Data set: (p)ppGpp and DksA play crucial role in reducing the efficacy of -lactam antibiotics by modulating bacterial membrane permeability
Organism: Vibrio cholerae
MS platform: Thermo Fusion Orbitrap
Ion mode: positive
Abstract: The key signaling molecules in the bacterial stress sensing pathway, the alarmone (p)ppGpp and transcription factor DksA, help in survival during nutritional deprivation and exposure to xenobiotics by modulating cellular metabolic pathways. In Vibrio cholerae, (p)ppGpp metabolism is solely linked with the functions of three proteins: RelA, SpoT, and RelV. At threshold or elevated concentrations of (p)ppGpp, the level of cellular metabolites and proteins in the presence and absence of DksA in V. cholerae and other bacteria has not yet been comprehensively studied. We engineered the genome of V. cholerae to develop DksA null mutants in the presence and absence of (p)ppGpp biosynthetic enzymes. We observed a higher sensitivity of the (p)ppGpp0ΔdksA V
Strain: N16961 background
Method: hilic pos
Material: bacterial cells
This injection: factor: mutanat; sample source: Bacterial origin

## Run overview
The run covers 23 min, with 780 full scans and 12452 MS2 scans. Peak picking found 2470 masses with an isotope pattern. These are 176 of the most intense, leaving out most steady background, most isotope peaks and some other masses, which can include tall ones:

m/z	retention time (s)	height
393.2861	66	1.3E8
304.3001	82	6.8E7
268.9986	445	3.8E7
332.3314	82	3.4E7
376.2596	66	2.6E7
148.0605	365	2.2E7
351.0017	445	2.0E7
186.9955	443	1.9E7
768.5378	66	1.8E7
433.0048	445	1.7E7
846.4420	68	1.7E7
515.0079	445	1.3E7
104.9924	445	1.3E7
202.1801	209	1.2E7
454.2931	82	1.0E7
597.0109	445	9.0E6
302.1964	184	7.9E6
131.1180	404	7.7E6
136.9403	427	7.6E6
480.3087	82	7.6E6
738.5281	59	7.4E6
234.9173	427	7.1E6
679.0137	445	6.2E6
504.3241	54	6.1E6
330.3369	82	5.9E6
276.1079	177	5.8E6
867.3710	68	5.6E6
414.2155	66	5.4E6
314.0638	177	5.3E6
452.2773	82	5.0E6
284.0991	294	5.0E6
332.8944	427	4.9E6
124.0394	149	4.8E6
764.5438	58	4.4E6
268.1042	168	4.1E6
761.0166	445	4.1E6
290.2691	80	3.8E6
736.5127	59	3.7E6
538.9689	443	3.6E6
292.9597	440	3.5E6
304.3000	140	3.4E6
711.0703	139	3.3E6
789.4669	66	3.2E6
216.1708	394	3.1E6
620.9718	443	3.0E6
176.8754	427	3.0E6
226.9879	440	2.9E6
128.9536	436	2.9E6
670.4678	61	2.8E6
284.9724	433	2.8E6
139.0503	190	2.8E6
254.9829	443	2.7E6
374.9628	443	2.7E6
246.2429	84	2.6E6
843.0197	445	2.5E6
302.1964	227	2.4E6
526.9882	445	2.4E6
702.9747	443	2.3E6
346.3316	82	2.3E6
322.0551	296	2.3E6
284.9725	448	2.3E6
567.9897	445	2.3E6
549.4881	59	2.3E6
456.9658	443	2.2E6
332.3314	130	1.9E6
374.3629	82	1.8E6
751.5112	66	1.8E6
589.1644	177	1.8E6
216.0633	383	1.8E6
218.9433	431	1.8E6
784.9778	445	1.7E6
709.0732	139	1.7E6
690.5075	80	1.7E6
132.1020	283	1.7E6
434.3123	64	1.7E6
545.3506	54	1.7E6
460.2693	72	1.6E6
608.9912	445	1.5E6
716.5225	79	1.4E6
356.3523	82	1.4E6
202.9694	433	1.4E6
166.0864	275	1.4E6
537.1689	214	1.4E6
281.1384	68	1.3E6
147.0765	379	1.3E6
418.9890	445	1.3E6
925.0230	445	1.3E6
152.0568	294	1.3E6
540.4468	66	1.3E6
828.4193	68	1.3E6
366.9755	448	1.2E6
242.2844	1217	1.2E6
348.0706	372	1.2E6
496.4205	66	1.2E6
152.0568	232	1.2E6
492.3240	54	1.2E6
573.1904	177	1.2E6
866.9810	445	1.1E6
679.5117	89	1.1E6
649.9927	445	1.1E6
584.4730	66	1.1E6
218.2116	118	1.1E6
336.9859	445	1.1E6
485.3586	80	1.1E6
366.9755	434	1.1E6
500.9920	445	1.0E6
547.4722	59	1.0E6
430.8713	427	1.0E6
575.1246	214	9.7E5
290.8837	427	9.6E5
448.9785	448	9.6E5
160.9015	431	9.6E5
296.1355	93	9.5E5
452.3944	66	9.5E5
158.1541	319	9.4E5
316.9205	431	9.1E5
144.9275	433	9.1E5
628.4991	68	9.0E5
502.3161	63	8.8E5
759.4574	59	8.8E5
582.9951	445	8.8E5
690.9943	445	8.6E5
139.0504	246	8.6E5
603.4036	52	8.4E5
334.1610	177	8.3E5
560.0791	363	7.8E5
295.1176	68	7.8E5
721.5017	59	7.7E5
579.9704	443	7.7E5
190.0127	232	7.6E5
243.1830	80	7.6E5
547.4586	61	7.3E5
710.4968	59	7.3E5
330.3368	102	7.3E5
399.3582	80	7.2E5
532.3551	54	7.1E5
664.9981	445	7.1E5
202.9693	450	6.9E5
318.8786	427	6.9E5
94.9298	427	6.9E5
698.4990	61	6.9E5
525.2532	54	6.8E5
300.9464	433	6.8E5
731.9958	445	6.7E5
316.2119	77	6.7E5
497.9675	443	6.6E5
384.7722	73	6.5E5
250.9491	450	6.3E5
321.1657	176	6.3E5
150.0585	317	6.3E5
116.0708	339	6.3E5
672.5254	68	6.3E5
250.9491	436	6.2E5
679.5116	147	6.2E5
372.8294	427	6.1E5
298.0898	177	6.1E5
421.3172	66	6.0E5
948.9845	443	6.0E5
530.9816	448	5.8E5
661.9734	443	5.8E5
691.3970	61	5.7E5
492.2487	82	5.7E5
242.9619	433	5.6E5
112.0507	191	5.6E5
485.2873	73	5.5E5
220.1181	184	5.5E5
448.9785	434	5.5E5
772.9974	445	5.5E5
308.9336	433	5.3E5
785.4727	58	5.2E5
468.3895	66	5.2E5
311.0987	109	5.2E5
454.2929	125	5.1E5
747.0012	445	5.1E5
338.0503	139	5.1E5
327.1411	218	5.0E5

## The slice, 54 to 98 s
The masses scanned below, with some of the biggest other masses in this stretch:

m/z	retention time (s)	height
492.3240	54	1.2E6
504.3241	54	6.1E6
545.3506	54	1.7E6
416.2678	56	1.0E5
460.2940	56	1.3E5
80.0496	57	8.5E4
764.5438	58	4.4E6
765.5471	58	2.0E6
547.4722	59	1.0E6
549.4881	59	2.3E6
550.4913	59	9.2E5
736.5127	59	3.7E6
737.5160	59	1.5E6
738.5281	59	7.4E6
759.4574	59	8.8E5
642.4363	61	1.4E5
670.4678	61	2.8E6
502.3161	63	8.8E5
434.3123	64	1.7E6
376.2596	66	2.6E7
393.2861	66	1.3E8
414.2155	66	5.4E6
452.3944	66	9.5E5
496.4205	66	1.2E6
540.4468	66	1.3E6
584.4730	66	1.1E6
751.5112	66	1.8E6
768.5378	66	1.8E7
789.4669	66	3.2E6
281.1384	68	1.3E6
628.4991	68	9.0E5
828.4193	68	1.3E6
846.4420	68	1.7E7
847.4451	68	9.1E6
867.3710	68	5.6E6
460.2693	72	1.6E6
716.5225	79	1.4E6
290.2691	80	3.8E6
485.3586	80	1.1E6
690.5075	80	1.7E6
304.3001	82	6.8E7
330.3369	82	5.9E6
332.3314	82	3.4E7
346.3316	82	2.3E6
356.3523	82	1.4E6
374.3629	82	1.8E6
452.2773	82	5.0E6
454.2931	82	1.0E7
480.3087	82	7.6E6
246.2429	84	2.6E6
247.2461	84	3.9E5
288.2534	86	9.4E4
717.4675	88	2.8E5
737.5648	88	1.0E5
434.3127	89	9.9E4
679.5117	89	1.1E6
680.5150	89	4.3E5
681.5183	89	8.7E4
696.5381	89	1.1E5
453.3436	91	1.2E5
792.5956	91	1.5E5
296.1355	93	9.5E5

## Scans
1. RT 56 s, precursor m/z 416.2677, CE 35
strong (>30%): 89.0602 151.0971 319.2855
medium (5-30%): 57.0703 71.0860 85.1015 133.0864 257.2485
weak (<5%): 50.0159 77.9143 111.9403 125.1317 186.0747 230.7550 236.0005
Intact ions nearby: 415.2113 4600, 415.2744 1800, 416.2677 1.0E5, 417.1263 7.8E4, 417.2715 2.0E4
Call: [M+NH4]+ of C18H38O7S; a weak lead is 2-[2-(2-dodecoxyethoxy)ethoxy]ethyl hydrogen sulfate, CCCCCCCCCCCCOCCOCCOCCOS(=O)(=O)O or something close to it. Class: Organic sulfuric acids and derivatives.
Annotated peaks:
- 57.0703: C4H9+
- 71.0860: C5H11+
- 85.1015: C6H13+
- 89.0602: C4H9O2+
- 133.0864: C6H13O3+
- 151.0971: C6H15O4+
- 257.2485: C16H33O2+
- 319.2855: C18H39O4+

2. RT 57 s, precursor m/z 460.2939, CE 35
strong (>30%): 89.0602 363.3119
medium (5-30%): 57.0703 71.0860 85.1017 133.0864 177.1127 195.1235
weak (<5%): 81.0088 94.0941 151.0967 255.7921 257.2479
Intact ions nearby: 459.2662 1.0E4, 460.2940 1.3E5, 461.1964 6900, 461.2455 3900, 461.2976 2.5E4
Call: Likely CCCCCCCCCCCCOCCOCCOCCOCCOS(=O)(=O)O or a close isomer (C20H42O8S, [M+NH4]+). Class: Organic sulfuric acids and derivatives.
Annotated peaks:
- 57.0703: C4H9+
- 71.0860: C5H11+
- 85.1017: C6H13+
- 89.0602: C4H9O2+
- 133.0864: C6H13O3+
- 177.1127: C8H17O4+
- 195.1235: C8H19O5+
- 257.2479: C16H33O2+
- 363.3119: C20H43O5+

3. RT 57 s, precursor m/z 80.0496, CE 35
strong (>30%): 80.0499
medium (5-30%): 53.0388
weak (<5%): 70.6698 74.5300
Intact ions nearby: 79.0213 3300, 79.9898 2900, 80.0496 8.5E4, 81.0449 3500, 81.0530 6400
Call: Ion formula C5H6N+; adduct and structure open. A better scan would help confirm this.
Annotated peaks:
- 53.0388: C4H5+
- 80.0499: C5H6N+ precursor

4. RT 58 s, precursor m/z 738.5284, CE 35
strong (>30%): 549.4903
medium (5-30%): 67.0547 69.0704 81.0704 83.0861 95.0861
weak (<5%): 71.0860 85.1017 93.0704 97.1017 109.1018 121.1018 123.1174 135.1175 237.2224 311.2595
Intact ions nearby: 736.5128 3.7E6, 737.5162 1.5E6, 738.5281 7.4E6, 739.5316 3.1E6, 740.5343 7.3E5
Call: Level 3: PG 32:1 | C38H73O10P | [M+NH4]+. Only the total of carbons and double bonds is known.
Annotated peaks:
- 67.0547: C5H7+
- 69.0704: C5H9+
- 71.0860: C5H11+
- 81.0704: C6H9+
- 83.0861: C6H11+
- 95.0861: C7H11+
- 97.1017: C7H13+
- 109.1018: C8H13+
- 549.4903: C35H65O4+

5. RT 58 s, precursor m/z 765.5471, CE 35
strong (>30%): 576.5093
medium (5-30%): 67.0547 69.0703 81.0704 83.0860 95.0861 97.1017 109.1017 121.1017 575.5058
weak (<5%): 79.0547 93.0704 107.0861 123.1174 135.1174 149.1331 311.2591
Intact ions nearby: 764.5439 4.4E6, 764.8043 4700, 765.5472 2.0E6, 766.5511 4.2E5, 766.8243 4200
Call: Ion formula C40H79NO10P+; adduct and structure open. What was isolated is the M+1 isotope of that ion.

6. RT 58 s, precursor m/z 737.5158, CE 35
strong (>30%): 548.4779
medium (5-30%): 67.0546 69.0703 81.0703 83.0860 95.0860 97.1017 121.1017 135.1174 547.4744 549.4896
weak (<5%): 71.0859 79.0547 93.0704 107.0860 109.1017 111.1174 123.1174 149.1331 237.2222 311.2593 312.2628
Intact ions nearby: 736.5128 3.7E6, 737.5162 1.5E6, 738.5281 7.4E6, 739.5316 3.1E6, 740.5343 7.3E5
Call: Ion formula C38H75NO10P+; adduct and structure open. What was isolated is the M+1 isotope of that ion.

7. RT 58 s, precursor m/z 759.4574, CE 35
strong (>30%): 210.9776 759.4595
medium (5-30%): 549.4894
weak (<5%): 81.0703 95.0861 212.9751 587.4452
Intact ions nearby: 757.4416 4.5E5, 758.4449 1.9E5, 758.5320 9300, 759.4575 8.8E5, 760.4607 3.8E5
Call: Comes out with scan 4, and the two masses fit one molecule, C38H73O10P, as [M+NH4]+ there and [M+K]+ here. So this ion is probably C38H73KO10P+.
Annotated peaks:
- 210.9776: C3H9KO6P+
- 549.4894: C35H65O4+
- 759.4595: C38H73KO10P+ precursor

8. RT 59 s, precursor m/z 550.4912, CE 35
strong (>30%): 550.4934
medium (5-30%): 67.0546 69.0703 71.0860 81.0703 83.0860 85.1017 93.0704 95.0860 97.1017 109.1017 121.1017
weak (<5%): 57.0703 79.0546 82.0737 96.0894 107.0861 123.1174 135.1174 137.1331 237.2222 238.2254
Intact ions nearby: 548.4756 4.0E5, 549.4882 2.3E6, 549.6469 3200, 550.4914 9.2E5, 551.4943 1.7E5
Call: Ion formula probably C35H65O4+.

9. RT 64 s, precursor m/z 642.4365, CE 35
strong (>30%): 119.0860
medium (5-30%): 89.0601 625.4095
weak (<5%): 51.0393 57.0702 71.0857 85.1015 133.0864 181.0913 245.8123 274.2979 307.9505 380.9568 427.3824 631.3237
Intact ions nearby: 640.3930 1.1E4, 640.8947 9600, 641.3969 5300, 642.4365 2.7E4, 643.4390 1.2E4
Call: No confident match or formula.

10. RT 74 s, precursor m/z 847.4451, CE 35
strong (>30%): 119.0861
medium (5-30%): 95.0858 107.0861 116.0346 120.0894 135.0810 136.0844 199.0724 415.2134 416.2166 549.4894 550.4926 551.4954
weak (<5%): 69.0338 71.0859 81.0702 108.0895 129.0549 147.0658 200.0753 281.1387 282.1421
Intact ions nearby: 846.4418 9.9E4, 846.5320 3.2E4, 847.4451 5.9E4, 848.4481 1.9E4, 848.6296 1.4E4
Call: No confident match or formula.

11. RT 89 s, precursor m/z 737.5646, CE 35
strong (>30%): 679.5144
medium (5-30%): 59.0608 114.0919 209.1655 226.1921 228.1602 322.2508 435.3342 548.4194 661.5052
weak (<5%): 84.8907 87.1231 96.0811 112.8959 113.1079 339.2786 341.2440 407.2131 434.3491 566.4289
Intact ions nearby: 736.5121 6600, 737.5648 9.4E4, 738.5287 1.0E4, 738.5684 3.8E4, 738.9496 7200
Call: Unassigned.

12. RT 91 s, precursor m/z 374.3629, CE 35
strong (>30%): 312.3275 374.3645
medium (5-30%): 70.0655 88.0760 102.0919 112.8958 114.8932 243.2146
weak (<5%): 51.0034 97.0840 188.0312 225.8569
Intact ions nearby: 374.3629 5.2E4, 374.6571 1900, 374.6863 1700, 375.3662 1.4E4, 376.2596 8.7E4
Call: Ion formula probably C22H48NO3+. Another ion of the same compound would help confirm this.
Annotated peaks:
- 70.0655: C4H8N+
- 88.0760: C4H10NO+
- 102.0919: C5H12NO+
- 312.3275: C20H42NO+
- 374.3645: C22H48NO3+ precursor

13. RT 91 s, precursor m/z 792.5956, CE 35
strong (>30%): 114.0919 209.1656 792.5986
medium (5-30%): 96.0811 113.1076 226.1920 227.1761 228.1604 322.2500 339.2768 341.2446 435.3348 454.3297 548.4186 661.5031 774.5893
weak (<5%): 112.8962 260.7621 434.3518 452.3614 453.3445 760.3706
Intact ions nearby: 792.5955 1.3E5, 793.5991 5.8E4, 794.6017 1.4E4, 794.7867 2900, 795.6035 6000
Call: Precursor loses H2O to 774.5893.

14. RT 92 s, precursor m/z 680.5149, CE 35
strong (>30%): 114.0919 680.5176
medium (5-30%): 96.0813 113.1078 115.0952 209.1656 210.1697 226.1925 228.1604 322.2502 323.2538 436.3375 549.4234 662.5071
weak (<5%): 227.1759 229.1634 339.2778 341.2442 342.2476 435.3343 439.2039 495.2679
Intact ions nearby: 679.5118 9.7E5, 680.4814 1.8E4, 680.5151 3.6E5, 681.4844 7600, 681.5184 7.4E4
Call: Tentatively O=C1CCCCCNC(=O)CCCCCNC(=O)CCCCCNC(=O)CCCCCNC(=O)CCCCCNC(=O)CCCCCN1 (C36H66N6O6, [M+H]+). What was isolated is the M+1 isotope of that ion.

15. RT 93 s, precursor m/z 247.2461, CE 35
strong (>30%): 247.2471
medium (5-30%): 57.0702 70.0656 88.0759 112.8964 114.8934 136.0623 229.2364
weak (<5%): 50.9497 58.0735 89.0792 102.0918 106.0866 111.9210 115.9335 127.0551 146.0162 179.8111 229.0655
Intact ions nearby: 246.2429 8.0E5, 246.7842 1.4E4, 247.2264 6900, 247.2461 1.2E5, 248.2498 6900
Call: Ion formula C14H32NO2+; adduct and structure open. What was isolated is the M+1 isotope of that ion.

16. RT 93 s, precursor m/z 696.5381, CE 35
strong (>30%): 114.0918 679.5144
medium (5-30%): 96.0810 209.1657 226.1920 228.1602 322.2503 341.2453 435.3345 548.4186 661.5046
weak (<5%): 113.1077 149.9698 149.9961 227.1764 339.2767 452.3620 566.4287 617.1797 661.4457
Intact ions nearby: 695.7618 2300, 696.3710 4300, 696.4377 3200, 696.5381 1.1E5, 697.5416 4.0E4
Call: Ion formula probably C36H70N7O6+.
Annotated peaks:
- 96.0810: C6H10N+
- 114.0918: C6H12NO+
- 209.1657: C12H21N2O+
- 226.1920: C12H24N3O+
- 228.1602: C12H22NO3+
- 322.2503: C18H32N3O2+
- 339.2767: C18H35N4O2+
- 435.3345: C24H43N4O3+
- 548.4186: C30H54N5O4+
- 661.5046: C36H65N6O5+
- 679.5144: C36H67N6O6+
Chance of each structure for C36H66N6O6 [M+NH4]+:
- 34% O=C1CCCCCNC(=O)CCCCCNC(=O)CCCCCNC(=O)CCCCCNC(=O)CCCCCNC(=O)CCCCCN1
- 66% none of these

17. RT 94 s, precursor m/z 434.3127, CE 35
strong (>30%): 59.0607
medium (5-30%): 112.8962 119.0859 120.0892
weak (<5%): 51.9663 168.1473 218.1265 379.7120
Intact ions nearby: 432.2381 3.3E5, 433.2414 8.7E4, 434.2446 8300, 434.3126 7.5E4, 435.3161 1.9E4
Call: Ion formula probably C23H40N5O3+. Another ion of the same compound would help confirm this.
Annotated peaks:
- 59.0607: C2H7N2+
- 119.0859: C9H11+

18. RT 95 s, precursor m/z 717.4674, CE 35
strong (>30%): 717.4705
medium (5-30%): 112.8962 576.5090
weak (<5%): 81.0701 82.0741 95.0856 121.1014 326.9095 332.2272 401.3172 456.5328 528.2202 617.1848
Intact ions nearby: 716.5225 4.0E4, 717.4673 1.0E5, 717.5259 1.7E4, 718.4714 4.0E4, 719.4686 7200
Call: Appears at about the same time as scan 16, and together they fit one molecule, C36H66N6O6, as [M+NH4]+ there and [M+K]+ here. That would make the ion C36H66KN6O6+.

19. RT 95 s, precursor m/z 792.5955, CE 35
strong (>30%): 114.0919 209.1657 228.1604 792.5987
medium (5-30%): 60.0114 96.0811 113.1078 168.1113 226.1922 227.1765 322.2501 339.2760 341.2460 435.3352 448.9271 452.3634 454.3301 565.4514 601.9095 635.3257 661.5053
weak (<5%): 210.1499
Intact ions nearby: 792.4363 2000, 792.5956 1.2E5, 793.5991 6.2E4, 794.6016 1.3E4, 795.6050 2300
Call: No annotation.

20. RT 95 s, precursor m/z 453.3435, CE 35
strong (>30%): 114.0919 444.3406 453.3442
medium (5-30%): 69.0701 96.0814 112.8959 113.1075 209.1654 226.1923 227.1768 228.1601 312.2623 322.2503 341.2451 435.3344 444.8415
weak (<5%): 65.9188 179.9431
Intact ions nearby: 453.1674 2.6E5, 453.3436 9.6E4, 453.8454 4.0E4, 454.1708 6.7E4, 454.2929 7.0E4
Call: Likely multiply charged ion. Another ion of the same compound would help confirm this. The spectrum may be mixed.

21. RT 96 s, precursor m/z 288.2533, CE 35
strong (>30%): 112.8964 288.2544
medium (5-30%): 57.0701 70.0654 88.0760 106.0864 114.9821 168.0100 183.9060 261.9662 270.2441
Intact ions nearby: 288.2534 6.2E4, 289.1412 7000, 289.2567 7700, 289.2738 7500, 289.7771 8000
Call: Ion formula C16H34NO3+; adduct and structure open.

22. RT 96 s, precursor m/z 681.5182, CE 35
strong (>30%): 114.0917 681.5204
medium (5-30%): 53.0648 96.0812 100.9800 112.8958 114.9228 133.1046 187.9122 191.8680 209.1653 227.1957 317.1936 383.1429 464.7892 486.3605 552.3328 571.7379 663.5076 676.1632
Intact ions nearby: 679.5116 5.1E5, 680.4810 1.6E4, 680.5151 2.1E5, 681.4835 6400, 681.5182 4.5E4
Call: Ion formula probably C35H74N2O8P+. Another ion of the same compound would help confirm this.

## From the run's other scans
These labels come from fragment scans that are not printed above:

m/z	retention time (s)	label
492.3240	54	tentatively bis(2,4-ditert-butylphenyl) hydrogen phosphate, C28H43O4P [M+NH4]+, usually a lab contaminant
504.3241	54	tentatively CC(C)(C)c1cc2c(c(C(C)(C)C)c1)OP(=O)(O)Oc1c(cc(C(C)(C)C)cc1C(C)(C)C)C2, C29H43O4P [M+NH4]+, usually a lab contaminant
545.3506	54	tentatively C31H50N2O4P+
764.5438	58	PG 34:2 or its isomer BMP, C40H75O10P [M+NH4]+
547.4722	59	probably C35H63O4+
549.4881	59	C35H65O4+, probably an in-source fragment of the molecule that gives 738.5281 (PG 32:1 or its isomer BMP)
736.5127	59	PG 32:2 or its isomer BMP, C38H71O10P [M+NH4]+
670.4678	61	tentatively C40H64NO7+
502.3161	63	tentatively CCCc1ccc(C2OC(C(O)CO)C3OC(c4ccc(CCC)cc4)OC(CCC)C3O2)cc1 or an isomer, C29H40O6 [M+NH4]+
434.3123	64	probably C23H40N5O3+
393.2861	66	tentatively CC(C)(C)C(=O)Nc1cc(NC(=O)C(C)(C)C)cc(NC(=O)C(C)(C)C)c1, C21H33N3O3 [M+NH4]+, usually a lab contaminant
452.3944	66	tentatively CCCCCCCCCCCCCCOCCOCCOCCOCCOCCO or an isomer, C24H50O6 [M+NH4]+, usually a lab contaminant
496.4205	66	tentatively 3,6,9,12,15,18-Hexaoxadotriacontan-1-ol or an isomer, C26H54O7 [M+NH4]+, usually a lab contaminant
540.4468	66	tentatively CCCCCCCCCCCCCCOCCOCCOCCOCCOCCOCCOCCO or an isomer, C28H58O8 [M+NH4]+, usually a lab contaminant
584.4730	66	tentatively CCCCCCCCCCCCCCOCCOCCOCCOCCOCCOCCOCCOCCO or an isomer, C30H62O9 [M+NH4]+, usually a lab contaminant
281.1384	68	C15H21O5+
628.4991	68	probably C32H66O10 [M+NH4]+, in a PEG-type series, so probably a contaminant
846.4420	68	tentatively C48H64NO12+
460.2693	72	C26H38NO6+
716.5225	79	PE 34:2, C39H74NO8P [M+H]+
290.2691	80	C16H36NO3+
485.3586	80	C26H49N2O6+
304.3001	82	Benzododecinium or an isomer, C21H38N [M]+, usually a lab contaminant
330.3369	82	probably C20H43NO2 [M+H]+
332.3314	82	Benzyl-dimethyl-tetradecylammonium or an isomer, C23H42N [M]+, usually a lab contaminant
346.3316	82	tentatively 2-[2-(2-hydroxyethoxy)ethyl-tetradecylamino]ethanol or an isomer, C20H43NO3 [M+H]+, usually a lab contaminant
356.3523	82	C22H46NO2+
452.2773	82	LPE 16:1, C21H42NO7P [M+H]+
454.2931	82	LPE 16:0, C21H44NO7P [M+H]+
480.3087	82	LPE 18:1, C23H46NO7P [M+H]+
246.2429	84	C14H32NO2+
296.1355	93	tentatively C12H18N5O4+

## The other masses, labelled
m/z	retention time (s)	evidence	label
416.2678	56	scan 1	tentatively 2-[2-(2-dodecoxyethoxy)ethoxy]ethyl hydrogen sulfate or an isomer, C18H38O7S [M+NH4]+, usually a lab contaminant
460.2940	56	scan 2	likely CCCCCCCCCCCCOCCOCCOCCOCCOS(=O)(=O)O or an isomer, C20H42O8S [M+NH4]+, usually a lab contaminant
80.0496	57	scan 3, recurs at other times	probably C5H6N+ (perhaps background, or a peak's tail)
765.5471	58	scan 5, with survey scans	probably an isotope peak of 764.5438
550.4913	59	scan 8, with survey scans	probably an isotope peak of 549.4881
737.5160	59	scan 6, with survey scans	probably an isotope peak of 736.5127
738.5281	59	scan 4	PG 32:1 or its isomer BMP, C38H73O10P [M+NH4]+
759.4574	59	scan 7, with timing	probably [M+K]+ of the molecule that gives 738.5281 (PG 32:1 or its isomer BMP)
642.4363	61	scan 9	unassigned
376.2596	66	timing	probably [M+H]+ of the molecule that gives 393.2861 (C21H33N3O3), usually a lab contaminant
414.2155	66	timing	probably [M+K]+ of the molecule that gives 393.2861 (C21H33N3O3), usually a lab contaminant
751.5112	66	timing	probably [2M+H]+ of the molecule that gives 393.2861 (C21H33N3O3), usually a lab contaminant
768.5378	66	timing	probably [2M+NH4]+ of the molecule that gives 393.2861 (C21H33N3O3), usually a lab contaminant
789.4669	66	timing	probably [2M+K]+ of the molecule that gives 393.2861 (C21H33N3O3), usually a lab contaminant
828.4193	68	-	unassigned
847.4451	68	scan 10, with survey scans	probably an isotope peak of 846.4420
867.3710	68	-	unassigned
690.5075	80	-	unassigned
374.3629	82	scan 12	tentatively C22H48NO3+
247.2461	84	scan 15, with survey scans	probably an isotope peak of 246.2429
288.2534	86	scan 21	probably C16H34NO3+
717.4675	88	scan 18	tentatively C36H66KN6O6+, which with 679.5117 and 696.5381 fits [M+K]+ of C36H66N6O6
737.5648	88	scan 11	unassigned
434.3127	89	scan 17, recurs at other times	tentatively C23H40N5O3+ (perhaps background, or a peak's tail)
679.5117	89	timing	probably [M+H]+ of the molecule that gives 717.4675 (tentatively C36H66N6O6)
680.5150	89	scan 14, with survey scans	probably an isotope peak of 679.5117
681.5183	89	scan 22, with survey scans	probably an isotope peak of 679.5117, and not the ion that its scan alone suggests
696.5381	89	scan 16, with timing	probably [M+NH4]+ of the molecule that gives 717.4675 (tentatively C36H66N6O6)
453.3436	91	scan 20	probably a multiply charged ion
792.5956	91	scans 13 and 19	unassigned

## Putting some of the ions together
- At 59 s, 3 masses probably come from one molecule, PG 32:1 or its isomer BMP (C38H73O10P): 738.5281 [M+NH4]+, 759.4574 [M+K]+ and 549.4881 fragment.
- At 66 s, 6 masses probably come from one molecule, tentatively CC(C)(C)C(=O)Nc1cc(NC(=O)C(C)(C)C)cc(NC(=O)C(C)(C)C)c1 (C21H33N3O3), usually a lab contaminant: 393.2861 [M+NH4]+, 376.2596 [M+H]+, 414.2155 [M+K]+, 751.5112 [2M+H]+, 768.5378 [2M+NH4]+ and 789.4669 [2M+K]+.
- At 88 s, 3 masses probably come from one molecule, C36H66N6O6: 717.4675 [M+K]+, 679.5117 [M+H]+ and 696.5381 [M+NH4]+.